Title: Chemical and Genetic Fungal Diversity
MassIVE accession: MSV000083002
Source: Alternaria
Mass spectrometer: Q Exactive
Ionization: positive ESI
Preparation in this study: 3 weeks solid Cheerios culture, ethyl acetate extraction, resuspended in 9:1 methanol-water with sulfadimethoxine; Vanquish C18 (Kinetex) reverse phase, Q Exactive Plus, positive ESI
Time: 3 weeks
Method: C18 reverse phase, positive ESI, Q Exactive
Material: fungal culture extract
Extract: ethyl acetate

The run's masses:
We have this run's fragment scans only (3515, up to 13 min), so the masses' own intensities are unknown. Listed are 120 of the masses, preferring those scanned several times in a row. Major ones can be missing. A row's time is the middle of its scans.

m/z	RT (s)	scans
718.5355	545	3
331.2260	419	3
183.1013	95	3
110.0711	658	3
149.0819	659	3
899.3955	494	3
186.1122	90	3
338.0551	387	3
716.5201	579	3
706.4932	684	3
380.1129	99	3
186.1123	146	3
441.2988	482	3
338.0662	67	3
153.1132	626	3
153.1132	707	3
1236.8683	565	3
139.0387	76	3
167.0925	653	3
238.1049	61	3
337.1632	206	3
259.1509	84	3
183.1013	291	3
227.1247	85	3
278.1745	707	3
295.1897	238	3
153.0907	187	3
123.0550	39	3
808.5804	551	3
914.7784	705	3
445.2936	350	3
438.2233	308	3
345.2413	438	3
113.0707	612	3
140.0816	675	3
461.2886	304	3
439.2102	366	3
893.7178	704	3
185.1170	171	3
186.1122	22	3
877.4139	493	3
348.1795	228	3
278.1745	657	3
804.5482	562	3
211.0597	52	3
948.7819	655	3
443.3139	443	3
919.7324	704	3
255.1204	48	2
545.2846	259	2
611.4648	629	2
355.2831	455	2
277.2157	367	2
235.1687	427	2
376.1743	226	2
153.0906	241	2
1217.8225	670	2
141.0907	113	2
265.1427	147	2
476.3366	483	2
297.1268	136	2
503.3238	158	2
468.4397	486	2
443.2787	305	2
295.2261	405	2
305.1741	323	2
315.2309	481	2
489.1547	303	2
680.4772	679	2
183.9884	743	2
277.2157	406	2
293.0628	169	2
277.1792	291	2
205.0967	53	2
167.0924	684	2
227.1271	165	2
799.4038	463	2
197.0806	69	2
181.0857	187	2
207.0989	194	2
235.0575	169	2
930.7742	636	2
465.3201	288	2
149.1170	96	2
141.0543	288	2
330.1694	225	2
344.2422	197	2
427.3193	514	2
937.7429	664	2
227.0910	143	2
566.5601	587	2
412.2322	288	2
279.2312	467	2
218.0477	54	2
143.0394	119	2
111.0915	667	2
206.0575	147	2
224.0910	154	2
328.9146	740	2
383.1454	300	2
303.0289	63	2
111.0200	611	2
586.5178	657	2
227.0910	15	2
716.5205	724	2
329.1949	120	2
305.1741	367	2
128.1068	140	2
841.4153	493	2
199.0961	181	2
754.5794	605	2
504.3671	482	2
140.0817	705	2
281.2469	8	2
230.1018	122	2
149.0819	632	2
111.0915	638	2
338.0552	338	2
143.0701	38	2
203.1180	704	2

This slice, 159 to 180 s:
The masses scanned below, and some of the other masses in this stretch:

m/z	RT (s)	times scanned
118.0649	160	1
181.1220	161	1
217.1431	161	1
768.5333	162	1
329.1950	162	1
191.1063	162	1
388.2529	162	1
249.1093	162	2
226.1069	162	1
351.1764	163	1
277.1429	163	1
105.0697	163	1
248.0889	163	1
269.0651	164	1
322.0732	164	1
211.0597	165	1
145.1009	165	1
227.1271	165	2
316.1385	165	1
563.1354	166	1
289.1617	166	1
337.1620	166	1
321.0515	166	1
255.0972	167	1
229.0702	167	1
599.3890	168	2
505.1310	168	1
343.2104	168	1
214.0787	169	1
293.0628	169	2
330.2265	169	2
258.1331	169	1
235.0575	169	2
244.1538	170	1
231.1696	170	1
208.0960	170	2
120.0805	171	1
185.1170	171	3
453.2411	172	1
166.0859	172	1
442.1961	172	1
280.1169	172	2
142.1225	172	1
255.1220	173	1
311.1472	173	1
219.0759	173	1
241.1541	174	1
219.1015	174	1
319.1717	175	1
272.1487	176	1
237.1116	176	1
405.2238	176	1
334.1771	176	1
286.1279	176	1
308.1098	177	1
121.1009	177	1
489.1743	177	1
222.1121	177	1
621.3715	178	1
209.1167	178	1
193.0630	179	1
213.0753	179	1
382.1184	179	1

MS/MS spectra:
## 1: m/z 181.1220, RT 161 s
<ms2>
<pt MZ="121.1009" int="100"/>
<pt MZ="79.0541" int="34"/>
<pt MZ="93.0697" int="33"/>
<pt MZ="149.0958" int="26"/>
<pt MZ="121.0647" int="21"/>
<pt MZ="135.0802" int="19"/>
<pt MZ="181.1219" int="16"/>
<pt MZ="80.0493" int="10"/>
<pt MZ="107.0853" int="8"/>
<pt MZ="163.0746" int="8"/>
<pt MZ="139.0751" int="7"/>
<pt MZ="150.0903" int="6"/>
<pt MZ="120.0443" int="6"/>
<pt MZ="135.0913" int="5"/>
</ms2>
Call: Composition C11H17O2+; not identified further.
Peak assignments: 79.0541 C6H7+ | 93.0697 C7H9+ | 107.0853 C8H11+ | 121.0647 C8H9O+ | 121.1009 C9H13+ | 135.0802 C9H11O+ | 139.0751 C8H11O2+ | 149.0958 C10H13O+ | 181.1219 C11H17O2+ precursor

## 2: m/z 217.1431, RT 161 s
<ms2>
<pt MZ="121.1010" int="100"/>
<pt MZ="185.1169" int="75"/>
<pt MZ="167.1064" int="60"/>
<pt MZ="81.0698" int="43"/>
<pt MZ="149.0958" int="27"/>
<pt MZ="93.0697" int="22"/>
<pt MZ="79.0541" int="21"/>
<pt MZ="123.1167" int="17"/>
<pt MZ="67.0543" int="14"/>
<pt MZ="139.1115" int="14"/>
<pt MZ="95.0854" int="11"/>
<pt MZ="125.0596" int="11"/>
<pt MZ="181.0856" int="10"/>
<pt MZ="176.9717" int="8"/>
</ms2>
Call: C11H21O4+; most likely C11H20O4 as [M+H]+. No structure assigned.
Peak assignments: 67.0543 C5H7+ | 79.0541 C6H7+ | 81.0698 C6H9+ | 93.0697 C7H9+ | 95.0854 C7H11+ | 121.1010 C9H13+ | 123.1167 C9H15+ | 139.1115 C9H15O+ | 149.0958 C10H13O+ | 167.1064 C10H15O2+ | 185.1169 C10H17O3+

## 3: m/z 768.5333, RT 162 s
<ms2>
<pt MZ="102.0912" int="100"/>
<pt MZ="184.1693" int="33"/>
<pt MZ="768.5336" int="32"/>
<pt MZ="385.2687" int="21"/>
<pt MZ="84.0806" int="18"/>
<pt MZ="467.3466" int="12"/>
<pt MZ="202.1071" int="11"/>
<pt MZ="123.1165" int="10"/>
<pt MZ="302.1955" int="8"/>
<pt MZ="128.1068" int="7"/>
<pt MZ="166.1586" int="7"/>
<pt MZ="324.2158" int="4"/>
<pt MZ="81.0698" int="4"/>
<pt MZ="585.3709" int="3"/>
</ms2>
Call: By mass alone: 166.1586 C11H20N+, 128.1068 C7H14NO+, 123.1165 C9H15+, 102.0912 C5H12NO+, 84.0806 C5H10N+. Commonly read as 84.0806 (lysine or pipecolate immonium), though other structures fit. Formula: undetermined. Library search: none.

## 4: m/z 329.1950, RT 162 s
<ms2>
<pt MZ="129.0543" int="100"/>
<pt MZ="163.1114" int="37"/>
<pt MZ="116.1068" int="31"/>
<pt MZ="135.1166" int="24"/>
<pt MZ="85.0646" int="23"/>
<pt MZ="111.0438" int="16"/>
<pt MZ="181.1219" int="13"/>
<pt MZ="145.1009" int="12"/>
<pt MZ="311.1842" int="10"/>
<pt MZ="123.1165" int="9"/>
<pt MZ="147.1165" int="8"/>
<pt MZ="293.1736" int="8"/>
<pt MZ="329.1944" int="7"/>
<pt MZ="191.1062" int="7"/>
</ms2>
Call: C17H29O6+; most likely C17H28O6 as [M+H]+. No structure assigned.
Peak assignments: 85.0646 C5H9O+ | 111.0438 C6H7O2+ | 123.1165 C9H15+ | 129.0543 C6H9O3+ | 135.1166 C10H15+ | 145.1009 C11H13+ | 147.1165 C11H15+ | 163.1114 C11H15O+ | 181.1219 C11H17O2+ | 293.1736 C17H25O4+ | 311.1842 C17H27O5+ | 329.1944 C17H29O6+ precursor

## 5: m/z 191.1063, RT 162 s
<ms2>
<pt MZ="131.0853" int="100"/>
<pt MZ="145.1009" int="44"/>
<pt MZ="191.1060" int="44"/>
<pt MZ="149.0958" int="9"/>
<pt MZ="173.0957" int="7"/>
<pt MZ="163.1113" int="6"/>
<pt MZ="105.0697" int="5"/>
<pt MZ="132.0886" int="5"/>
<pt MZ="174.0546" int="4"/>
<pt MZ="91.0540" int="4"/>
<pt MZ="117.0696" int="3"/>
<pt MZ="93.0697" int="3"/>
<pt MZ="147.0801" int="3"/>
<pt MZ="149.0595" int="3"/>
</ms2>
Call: Composition C12H15O2+; not identified further.
Peak assignments: 105.0697 C8H9+ | 131.0853 C10H11+ | 145.1009 C11H13+ | 149.0958 C10H13O+ | 163.1113 C11H15O+ | 173.0957 C12H13O+ | 191.1060 C12H15O2+ precursor

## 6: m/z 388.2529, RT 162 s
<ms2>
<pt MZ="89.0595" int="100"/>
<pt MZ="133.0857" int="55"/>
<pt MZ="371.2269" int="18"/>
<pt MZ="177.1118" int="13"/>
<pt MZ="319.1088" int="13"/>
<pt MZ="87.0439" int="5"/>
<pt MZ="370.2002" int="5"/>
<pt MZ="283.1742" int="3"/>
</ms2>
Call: Likely Octaethylene glycol, OCCOCCOCCOCCOCCOCCOCCOCCO (C16H34O9, [M+NH4]+). Class: Organooxygen compounds.
Peak assignments: 87.0439 C4H7O2+ | 89.0595 C4H9O2+ from *CCOCCO | 133.0857 C6H13O3+ from *CCOCCOCCO | 177.1118 C8H17O4+ from *CCOCCOCCOCCO | 371.2269 C16H35O9+
Chance of each structure for C16H34O9 [M+NH4]+: Octaethylene glycol, OCCOCCOCCOCCOCCOCCOCCOCCO, p=89% | something else, p=11%

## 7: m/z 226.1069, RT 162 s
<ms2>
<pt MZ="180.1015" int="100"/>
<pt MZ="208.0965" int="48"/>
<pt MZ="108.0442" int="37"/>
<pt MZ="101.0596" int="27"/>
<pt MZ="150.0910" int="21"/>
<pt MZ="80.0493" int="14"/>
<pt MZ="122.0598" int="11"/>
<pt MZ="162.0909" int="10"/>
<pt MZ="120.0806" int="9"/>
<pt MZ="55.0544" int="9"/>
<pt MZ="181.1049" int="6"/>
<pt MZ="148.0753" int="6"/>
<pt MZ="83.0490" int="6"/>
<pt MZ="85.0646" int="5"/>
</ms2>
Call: C11H16NO4+; most likely C11H15NO4 as [M+H]+. No structure assigned.
Peak assignments: 55.0544 C4H7+ | 80.0493 C5H6N+ | 83.0490 C5H7O+ | 85.0646 C5H9O+ | 101.0596 C5H9O2+ | 108.0442 C6H6NO+ | 120.0806 C8H10N+ | 122.0598 C7H8NO+ | 148.0753 C9H10NO+ | 150.0910 C9H12NO+ | 162.0909 C10H12NO+ | 180.1015 C10H14NO2+ | 208.0965 C11H14NO3+
Chance of each structure for C11H15NO4 [M+H]+: 5-[2-formyl-5-(hydroxymethyl)pyrrol-1-yl]pentanoic acid, O=Cc1ccc(CO)n1CCCCC(=O)O (in silico), p=11% | something else, p=89%

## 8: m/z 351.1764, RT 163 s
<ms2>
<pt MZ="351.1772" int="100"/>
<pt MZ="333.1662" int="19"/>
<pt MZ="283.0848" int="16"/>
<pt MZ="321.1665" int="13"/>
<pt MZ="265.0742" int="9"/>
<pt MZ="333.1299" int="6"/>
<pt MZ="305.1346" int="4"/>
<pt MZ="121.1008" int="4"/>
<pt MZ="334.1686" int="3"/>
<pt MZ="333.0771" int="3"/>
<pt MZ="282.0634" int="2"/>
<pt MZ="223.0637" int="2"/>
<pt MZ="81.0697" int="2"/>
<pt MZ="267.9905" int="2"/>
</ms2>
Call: Elutes with scan 4, and the two masses fit one molecule, C17H28O6, as [M+H]+ there and [M+Na]+ here. That would make the ion C17H28NaO6+.
Peak assignments: 81.0697 C6H9+ | 121.1008 C9H13+ | 305.1346 C15H22NaO5+ | 321.1665 C16H26NaO5+ | 333.1662 C17H26NaO5+ | 351.1772 C17H28NaO6+ precursor

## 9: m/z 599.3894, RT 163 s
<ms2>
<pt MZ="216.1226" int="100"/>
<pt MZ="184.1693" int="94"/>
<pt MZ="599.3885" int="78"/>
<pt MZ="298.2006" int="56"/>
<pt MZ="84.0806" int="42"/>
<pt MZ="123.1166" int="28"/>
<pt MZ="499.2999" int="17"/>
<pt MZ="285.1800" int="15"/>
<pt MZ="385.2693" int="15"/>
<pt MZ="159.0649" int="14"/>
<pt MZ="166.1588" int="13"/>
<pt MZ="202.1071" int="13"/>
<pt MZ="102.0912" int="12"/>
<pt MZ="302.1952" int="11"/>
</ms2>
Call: Tentative composition C31H55N2O9+.
Peak assignments: 84.0806 C5H10N+ | 102.0912 C5H12NO+ | 123.1166 C9H15+ | 159.0649 C7H11O4+ | 166.1588 C11H20N+ | 184.1693 C11H22NO+ | 202.1071 C9H16NO4+ | 216.1226 C10H18NO4+ | 285.1800 C14H25N2O4+ | 298.2006 C16H28NO4+ | 302.1952 C15H28NO5+ | 385.2693 C20H37N2O5+ | 499.2999 C25H43N2O8+ | 599.3885 C31H55N2O9+ precursor

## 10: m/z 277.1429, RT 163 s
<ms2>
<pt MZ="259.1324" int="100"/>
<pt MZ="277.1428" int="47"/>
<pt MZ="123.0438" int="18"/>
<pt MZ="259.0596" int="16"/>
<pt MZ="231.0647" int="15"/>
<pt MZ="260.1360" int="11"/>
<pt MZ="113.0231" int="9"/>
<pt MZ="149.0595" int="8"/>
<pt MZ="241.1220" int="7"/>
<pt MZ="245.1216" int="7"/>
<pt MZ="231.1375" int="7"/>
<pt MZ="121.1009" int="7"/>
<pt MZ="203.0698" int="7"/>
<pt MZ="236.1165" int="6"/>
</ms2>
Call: Composition C16H21O4+; not identified further.
Peak assignments: 113.0231 C5H5O3+ | 121.1009 C9H13+ | 123.0438 C7H7O2+ | 149.0595 C9H9O2+ | 203.0698 C12H11O3+ | 231.1375 C15H19O2+ | 241.1220 C16H17O2+ | 259.1324 C16H19O3+ | 277.1428 C16H21O4+ precursor

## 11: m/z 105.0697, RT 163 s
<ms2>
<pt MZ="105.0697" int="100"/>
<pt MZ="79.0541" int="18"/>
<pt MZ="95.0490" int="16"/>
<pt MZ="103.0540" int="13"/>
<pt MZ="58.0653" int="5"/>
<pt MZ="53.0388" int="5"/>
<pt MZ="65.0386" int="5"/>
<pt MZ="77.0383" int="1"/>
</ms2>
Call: Composition C8H9+; not identified further.

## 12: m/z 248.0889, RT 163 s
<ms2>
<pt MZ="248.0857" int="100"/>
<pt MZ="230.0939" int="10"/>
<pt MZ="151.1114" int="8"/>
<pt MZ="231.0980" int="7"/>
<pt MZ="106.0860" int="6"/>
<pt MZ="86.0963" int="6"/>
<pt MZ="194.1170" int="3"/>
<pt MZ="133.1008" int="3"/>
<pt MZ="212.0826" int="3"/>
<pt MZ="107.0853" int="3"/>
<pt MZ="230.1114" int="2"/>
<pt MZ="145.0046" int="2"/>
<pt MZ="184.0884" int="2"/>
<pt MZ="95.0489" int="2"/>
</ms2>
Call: Elutes with scan 7, and together they fit one molecule, C11H15NO4, as [M+H]+ there and [M+Na]+ here. From this scan alone: By mass alone: 151.1114 C10H15O+, 107.0853 C8H11+, 106.0860 C4H12NO2+, 95.0489 C6H7O+, 86.0963 C5H12N+. Commonly read as 86.0963 (leucine or isoleucine immonium), though other structures fit. Formula: undetermined. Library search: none.

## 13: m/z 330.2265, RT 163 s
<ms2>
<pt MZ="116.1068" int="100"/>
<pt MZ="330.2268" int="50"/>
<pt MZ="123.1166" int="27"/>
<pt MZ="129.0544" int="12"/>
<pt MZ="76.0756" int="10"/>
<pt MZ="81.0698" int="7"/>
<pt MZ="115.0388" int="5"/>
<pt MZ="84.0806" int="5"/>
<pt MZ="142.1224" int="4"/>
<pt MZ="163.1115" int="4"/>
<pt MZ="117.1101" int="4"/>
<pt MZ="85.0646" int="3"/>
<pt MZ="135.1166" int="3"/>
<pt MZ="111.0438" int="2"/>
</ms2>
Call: C17H32NO5+; most likely C17H31NO5 as [M+H]+. No structure assigned. Class: Fatty Acyls.
Peak assignments: 76.0756 C3H10NO+ | 81.0698 C6H9+ | 84.0806 C5H10N+ | 115.0388 C5H7O3+ | 116.1068 C6H14NO+ | 123.1166 C9H15+ | 129.0544 C6H9O3+ | 142.1224 C8H16NO+ | 330.2268 C17H32NO5+ precursor
Chance of each structure for C17H31NO5 [M+H]+: COCCN1C(C)(C)CC(OC(=O)CCCC(=O)O)CC1(C)C (in silico), p=9% | COCCN1C(C)(C)CC(OC(=O)CCC(=O)OC)CC1(C)C (in silico), p=6% | something else, p=85%

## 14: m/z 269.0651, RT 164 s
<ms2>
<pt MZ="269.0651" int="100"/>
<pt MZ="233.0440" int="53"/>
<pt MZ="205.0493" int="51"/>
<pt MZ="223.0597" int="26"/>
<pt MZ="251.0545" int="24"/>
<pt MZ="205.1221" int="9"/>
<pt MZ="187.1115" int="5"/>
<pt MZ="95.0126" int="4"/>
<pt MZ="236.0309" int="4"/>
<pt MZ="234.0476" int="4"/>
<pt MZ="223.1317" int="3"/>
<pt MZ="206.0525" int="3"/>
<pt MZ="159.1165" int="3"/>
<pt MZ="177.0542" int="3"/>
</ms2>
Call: C12H13O7+; most likely C12H12O7 as [M+H]+. No structure assigned.
Peak assignments: 95.0126 C5H3O2+ | 177.0542 C10H9O3+ | 205.0493 C11H9O4+ | 223.0597 C11H11O5+ | 233.0440 C12H9O5+ | 251.0545 C12H11O6+ | 269.0651 C12H13O7+ precursor

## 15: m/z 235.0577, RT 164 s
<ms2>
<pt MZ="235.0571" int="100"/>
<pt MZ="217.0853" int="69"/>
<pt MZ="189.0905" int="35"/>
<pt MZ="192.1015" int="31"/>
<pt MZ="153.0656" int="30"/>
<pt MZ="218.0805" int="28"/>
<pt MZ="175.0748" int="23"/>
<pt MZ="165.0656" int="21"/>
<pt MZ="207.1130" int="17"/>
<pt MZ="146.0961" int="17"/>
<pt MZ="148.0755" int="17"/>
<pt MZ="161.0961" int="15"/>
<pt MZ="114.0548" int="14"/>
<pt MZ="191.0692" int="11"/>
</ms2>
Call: Tentative composition C10H12NaO5+. Another ion of the same compound would help confirm this. Some main peaks are unassigned, so the spectrum may be mixed.

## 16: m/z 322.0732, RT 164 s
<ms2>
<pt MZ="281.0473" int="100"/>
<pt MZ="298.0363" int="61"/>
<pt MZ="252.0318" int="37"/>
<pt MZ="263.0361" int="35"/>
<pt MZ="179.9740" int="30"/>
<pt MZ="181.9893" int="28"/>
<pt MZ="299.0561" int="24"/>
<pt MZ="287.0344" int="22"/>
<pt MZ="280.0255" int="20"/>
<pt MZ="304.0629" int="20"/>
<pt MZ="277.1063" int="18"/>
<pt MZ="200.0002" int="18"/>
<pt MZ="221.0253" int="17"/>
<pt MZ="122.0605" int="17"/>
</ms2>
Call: Losses from the precursor: H2O to 304.0629, C3H6 to 280.0255. Formula: undetermined. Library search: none.

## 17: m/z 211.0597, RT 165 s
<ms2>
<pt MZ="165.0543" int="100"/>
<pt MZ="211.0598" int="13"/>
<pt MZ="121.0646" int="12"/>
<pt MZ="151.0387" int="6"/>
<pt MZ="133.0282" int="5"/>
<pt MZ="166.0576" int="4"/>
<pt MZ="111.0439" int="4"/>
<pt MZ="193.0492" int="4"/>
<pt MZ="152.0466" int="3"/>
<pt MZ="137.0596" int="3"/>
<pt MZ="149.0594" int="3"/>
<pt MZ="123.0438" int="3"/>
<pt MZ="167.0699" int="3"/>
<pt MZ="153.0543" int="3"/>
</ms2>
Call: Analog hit: methyl 4,6-dihydroxy-2,3-dimethylbenzoate | COC(=O)c1c(O)cc(O)c(C)c1C | [M+H]+ | delta +13.9793 | +O -H2. (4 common, 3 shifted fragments) Ion C10H11O5+, neutral C10H10O5. Treat the relationship as a lead only.
Peak assignments: 123.0438 C7H7O2+ | 137.0596 C8H9O2+ | 151.0387 C8H7O3+ | 165.0543 C9H9O3+ | 211.0598 C10H11O5+ precursor

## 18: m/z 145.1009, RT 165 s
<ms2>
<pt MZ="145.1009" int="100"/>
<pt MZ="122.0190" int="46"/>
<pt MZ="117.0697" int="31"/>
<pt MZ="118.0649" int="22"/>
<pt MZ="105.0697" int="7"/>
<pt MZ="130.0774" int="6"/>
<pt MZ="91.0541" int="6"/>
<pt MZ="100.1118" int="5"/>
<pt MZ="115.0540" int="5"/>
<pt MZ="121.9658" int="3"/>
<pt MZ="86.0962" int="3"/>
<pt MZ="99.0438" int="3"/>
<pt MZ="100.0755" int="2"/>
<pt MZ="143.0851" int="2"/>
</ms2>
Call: Composition C11H13+; not identified further.

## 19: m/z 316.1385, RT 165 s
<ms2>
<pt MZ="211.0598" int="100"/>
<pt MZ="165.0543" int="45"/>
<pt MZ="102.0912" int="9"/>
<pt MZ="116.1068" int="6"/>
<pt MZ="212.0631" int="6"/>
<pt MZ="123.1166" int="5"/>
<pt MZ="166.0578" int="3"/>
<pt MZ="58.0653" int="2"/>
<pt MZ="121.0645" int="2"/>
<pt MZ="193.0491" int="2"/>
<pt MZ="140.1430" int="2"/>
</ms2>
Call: C14H22NO7+; most likely C14H18O7 as [M+NH4]+. No structure assigned.
Peak assignments: 123.1166 C9H15+ | 165.0543 C9H9O3+ | 211.0598 C10H11O5+

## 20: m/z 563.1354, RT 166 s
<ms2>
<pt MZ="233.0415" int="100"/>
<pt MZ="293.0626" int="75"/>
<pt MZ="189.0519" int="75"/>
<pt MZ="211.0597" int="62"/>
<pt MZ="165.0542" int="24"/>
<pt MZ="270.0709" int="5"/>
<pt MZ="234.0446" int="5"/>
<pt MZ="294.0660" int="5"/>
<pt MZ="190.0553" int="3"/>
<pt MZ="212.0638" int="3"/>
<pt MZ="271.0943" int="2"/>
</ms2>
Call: Composition C24H28NaO14+; not identified further.
Peak assignments: 165.0542 C9H9O3+ | 189.0519 C9H10NaO3+ | 211.0597 C10H11O5+ | 233.0415 C10H10NaO5+ | 293.0626 C12H14NaO7+

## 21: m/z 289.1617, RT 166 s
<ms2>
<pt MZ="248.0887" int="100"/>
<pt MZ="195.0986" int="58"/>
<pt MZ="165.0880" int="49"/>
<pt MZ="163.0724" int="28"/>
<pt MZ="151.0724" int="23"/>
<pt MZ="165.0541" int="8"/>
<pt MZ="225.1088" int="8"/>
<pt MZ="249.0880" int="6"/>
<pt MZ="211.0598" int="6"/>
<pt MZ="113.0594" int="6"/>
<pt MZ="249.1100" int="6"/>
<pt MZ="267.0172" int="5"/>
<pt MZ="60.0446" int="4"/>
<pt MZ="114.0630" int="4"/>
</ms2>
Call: Tentative composition C10H21N6O4+.

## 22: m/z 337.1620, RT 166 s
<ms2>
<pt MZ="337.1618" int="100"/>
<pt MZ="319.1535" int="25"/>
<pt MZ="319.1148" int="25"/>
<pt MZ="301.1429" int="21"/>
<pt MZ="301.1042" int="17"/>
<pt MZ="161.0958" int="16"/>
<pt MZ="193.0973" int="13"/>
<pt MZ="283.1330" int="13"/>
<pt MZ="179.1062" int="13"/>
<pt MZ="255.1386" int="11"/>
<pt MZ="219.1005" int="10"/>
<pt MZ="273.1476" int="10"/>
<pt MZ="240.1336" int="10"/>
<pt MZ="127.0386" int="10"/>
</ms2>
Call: Reads as calcium adduct ion (CaC16H29N2OS+).

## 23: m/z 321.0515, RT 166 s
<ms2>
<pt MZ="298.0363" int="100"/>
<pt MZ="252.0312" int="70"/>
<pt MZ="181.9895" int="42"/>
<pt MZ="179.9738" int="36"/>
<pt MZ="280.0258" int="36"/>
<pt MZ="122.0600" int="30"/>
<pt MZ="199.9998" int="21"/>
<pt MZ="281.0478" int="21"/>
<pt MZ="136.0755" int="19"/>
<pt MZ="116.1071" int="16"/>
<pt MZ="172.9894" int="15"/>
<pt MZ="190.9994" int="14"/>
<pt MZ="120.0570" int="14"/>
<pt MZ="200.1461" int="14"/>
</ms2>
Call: Reads as iron adduct ion (FeC13H17N2O4+). A better scan would help confirm this.

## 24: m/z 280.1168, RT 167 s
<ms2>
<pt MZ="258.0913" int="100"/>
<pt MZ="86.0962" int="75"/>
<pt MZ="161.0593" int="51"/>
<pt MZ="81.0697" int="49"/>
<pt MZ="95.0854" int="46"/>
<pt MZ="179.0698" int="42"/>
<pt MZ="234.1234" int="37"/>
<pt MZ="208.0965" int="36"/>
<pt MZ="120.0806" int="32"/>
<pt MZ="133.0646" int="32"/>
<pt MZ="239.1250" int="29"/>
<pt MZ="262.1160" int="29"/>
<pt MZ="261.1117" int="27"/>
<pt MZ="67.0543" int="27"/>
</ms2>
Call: Composition C14H18NO5+; not identified further. A better scan would help confirm this.
Peak assignments: 67.0543 C5H7+ | 81.0697 C6H9+ | 86.0962 C5H12N+ | 95.0854 C7H11+ | 120.0806 C8H10N+ | 133.0646 C9H9O+ | 161.0593 C10H9O2+ | 179.0698 C10H11O3+ | 208.0965 C11H14NO3+
Chance of each structure: C=C1C(O)C2(C(=O)N1OC)C(=CCC)C=CC(=O)C2O as [M+H]+, p=26% | CCC=C1C=CC(=O)C(O)C12C(=O)N(OC)C1(C)OC21 as [M+H]+, p=7% | CC=CC1C=CC(=O)C(O)C12C(=O)N(OC)C(C)(O)C2O as [M+H-H2O]+, p=4% | something else, p=63%

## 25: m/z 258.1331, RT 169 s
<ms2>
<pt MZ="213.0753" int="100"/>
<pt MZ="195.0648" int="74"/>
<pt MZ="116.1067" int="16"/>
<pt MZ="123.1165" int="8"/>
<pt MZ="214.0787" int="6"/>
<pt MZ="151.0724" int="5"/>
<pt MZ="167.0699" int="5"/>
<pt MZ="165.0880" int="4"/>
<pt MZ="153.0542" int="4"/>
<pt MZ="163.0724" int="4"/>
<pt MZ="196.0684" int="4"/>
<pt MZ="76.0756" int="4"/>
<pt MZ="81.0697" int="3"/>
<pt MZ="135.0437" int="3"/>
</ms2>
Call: C12H20NO5+; most likely C12H16O5 as [M+NH4]+. No structure assigned.
Peak assignments: 123.1165 C9H15+ | 153.0542 C8H9O3+ | 167.0699 C9H11O3+ | 195.0648 C10H11O4+ | 213.0753 C10H13O5+

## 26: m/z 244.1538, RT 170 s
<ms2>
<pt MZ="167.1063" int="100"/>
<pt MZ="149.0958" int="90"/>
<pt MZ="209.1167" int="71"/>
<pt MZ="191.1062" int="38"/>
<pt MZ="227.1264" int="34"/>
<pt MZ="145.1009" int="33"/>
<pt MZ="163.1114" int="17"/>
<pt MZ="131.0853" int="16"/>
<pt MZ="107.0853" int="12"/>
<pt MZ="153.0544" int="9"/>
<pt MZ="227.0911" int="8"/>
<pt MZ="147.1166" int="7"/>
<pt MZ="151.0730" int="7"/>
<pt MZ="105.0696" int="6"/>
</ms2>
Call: Composition C12H22NO4+; not identified further.
Peak assignments: 105.0696 C8H9+ | 107.0853 C8H11+ | 131.0853 C10H11+ | 145.1009 C11H13+ | 147.1166 C11H15+ | 149.0958 C10H13O+ | 163.1114 C11H15O+ | 167.1063 C10H15O2+ | 191.1062 C12H15O2+ | 209.1167 C12H17O3+ | 227.1264 C12H19O4+

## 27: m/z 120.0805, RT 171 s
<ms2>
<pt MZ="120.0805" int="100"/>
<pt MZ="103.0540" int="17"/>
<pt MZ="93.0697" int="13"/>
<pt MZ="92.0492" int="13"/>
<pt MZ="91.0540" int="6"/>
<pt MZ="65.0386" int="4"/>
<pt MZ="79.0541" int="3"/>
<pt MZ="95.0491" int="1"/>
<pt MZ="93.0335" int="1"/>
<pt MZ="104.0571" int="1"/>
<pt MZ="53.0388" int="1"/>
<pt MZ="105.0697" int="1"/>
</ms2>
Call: Composition C8H10N+; not identified further.
Peak assignments: 53.0388 C4H5+ | 65.0386 C5H5+ | 79.0541 C6H7+ | 91.0540 C7H7+ | 92.0492 C6H6N+ | 93.0697 C7H9+ | 103.0540 C8H7+ | 120.0805 C8H10N+ precursor

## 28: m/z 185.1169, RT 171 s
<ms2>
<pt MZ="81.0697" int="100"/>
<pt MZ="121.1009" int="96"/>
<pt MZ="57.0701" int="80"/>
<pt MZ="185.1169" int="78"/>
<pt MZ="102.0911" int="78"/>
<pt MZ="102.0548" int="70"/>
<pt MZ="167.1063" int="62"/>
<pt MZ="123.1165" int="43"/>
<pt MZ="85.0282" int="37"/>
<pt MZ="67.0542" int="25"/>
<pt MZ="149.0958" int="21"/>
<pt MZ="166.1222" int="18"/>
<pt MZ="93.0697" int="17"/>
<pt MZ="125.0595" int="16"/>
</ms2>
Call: C10H17O3+; most likely C10H16O3 as [M+H]+. No structure assigned.
Peak assignments: 57.0701 C4H9+ | 67.0542 C5H7+ | 81.0697 C6H9+ | 85.0282 C4H5O2+ | 93.0697 C7H9+ | 121.1009 C9H13+ | 123.1165 C9H15+ | 125.0595 C7H9O2+ | 149.0958 C10H13O+ | 167.1063 C10H15O2+ | 185.1169 C10H17O3+ precursor

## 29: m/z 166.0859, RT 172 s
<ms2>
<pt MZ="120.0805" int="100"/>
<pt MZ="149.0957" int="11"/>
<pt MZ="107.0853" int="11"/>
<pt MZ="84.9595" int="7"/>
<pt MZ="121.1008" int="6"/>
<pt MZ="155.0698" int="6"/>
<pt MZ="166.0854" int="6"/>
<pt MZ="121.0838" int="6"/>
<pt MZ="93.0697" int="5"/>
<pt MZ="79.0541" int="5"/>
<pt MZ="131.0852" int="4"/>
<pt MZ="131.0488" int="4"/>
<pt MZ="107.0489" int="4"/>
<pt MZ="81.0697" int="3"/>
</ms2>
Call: Composition C9H12NO2+; not identified further. May be an in-source fragment.
Peak assignments: 79.0541 C6H7+ | 93.0697 C7H9+ | 107.0853 C8H11+ | 120.0805 C8H10N+ | 166.0854 C9H12NO2+ precursor

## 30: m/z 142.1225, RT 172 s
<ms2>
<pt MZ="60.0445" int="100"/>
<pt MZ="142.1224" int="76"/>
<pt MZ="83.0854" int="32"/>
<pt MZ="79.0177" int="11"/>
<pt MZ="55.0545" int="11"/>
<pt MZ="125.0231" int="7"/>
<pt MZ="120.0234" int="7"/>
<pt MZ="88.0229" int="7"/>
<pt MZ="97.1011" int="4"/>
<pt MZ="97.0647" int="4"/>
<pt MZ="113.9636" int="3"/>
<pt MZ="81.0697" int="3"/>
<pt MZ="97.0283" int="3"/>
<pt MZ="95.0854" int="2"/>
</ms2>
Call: C8H16NO+; most likely C8H15NO as [M+H]+. No structure assigned.
Peak assignments: 55.0545 C4H7+ | 60.0445 C2H6NO+ | 83.0854 C6H11+ | 142.1224 C8H16NO+ precursor
Chance of each structure for C8H15NO [M+H]+: N-Cyclohexylacetamide, CC(=O)NC1CCCCC1, p=47% | something else, p=53%

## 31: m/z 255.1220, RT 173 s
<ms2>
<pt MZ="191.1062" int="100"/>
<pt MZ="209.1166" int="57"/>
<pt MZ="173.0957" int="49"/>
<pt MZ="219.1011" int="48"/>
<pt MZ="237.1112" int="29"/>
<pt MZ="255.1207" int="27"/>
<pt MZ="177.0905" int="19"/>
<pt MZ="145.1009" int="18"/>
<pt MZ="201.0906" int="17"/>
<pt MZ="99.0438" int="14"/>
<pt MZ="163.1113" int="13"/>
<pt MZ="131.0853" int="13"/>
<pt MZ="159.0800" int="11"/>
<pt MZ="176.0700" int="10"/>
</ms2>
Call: Composition C13H19O5+; not identified further.
Peak assignments: 99.0438 C5H7O2+ | 131.0853 C10H11+ | 145.1009 C11H13+ | 159.0800 C11H11O+ | 163.1113 C11H15O+ | 173.0957 C12H13O+ | 177.0905 C11H13O2+ | 191.1062 C12H15O2+ | 201.0906 C13H13O2+ | 209.1166 C12H17O3+ | 219.1011 C13H15O3+ | 237.1112 C13H17O4+ | 255.1207 C13H19O5+ precursor

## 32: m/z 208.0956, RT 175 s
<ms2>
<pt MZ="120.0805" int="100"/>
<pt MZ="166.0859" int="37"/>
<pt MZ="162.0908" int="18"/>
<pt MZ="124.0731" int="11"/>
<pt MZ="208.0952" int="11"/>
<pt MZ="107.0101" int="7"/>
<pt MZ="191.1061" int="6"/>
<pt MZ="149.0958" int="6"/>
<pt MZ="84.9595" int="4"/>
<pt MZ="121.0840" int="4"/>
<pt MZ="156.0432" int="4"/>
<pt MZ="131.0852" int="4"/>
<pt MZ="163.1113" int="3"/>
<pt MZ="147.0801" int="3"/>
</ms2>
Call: Level 3: C11H13NO3 | [M+H]+ | N-acetylphenylalanine or isomer | CC(=O)NC(Cc1ccccc1)C(=O)O. Belongs to Organic acids and derivatives > Carboxylic acids and derivatives.
Peak assignments: 120.0805 C8H10N+ | 162.0908 C10H12NO+ | 166.0859 C9H12NO2+ | 208.0952 C11H14NO3+ precursor

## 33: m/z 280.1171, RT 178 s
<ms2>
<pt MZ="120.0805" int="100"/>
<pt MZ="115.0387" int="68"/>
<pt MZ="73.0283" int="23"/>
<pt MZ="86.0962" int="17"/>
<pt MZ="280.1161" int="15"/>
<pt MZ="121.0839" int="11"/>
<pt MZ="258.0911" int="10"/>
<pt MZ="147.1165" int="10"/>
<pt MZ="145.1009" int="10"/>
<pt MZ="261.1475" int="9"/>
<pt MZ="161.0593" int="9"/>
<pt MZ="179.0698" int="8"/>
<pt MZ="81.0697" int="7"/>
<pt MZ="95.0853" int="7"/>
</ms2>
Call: C14H18NO5+; most likely C14H17NO5 as [M+H]+. No structure assigned. Class: Carboxylic acids and derivatives.
Peak assignments: 73.0283 C3H5O2+ | 81.0697 C6H9+ | 86.0962 C5H12N+ | 95.0853 C7H11+ | 115.0387 C5H7O3+ | 120.0805 C8H10N+ | 145.1009 C11H13+ | 147.1165 C11H15+ | 161.0593 C10H9O2+ | 179.0698 C10H11O3+ | 280.1161 C14H18NO5+ precursor
Chance of each structure for C14H17NO5 [M+H]+: 5-[[(1S)-1-carboxy-2-phenylethyl]amino]-5-oxopentanoic acid, O=C(O)CCCC(=O)NC(Cc1ccccc1)C(=O)O, p=7% | 2-[(4-methoxy-4-oxobutanoyl)amino]-3-phenylpropanoic acid, COC(=O)CCC(=O)NC(Cc1ccccc1)C(=O)O (in silico), p=4% | something else, p=89%

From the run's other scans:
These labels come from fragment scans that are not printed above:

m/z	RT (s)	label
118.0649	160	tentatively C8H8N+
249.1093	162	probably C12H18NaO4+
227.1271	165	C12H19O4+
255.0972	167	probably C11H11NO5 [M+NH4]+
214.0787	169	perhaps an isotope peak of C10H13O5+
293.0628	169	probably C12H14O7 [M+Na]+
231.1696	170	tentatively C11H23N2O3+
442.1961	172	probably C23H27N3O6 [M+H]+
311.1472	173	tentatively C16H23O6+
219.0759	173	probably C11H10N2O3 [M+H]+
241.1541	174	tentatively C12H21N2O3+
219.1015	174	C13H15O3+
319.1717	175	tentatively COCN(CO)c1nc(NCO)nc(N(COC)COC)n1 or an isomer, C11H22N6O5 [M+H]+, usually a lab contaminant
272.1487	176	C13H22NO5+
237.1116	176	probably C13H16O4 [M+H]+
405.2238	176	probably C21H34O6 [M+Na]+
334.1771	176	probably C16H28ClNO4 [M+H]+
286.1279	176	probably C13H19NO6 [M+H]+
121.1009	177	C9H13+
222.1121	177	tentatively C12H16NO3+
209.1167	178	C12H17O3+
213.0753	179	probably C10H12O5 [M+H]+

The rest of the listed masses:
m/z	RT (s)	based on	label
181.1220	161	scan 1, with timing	probably [M+H-2H2O]+ of the molecule that gives 217.1431 (C11H20O4)
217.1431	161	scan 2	probably C11H20O4 [M+H]+
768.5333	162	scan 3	unknown
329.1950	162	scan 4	probably C17H28O6 [M+H]+
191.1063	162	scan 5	C12H15O2+
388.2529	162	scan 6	likely Octaethylene glycol, C16H34O9 [M+NH4]+, usually a lab contaminant
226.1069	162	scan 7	probably C11H15NO4 [M+H]+
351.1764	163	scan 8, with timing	probably [M+Na]+ of the molecule that gives 329.1950 (C17H28O6)
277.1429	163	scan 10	C16H21O4+
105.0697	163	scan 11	probably C8H9+
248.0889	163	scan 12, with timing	probably [M+Na]+ of the molecule that gives 226.1069 (C11H15NO4)
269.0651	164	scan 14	probably C12H12O7 [M+H]+
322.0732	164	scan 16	unknown
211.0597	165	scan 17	probably C10H10O5 [M+H]+
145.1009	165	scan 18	probably C11H13+
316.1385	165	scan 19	probably C14H18O7 [M+NH4]+
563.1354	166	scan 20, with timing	probably [2M+Na]+ of the molecule that gives 293.0628 (C12H14O7)
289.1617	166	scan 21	tentatively C10H21N6O4+
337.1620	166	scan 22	probably a calcium adduct ion
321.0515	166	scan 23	probably an iron adduct ion
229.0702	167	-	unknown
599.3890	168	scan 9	tentatively C31H55N2O9+
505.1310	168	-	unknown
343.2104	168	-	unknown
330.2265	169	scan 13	probably C17H31NO5 [M+H]+
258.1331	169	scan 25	probably C12H16O5 [M+NH4]+
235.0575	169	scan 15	tentatively C10H12NaO5+ (the spectrum may be mixed)
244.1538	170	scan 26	C12H22NO4+
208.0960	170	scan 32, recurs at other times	tentatively N-acetylphenylalanine or an isomer, C11H13NO3 [M+H]+ (perhaps background, or a peak's tail)
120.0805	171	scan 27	C8H10N+
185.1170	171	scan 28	probably C10H16O3 [M+H]+
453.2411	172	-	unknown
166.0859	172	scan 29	C9H12NO2+
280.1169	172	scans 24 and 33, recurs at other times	probably C14H17NO5 [M+H]+ (perhaps background, or a peak's tail)
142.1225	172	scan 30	probably C8H15NO [M+H]+
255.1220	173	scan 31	C13H19O5+
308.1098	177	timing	probably [M+Na]+ of the molecule that gives 286.1279 (C13H19NO6)
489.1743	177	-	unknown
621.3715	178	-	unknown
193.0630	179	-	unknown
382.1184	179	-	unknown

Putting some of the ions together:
- At 161 s, 2 masses probably come from one molecule, C11H20O4: 217.1431 [M+H]+ and 181.1220 [M+H-2H2O]+.
- At 162 s, 2 masses probably come from one molecule, C17H28O6: 329.1950 [M+H]+ and 351.1764 [M+Na]+.
- At 162 s, 2 masses probably come from one molecule, C11H15NO4: 226.1069 [M+H]+ and 248.0889 [M+Na]+.
- At 169 s, 2 masses probably come from one molecule, C12H14O7: 293.0628 [M+Na]+ and 563.1354 [2M+Na]+.
- At 176 s, 2 masses probably come from one molecule, C13H19NO6: 286.1279 [M+H]+ and 308.1098 [M+Na]+.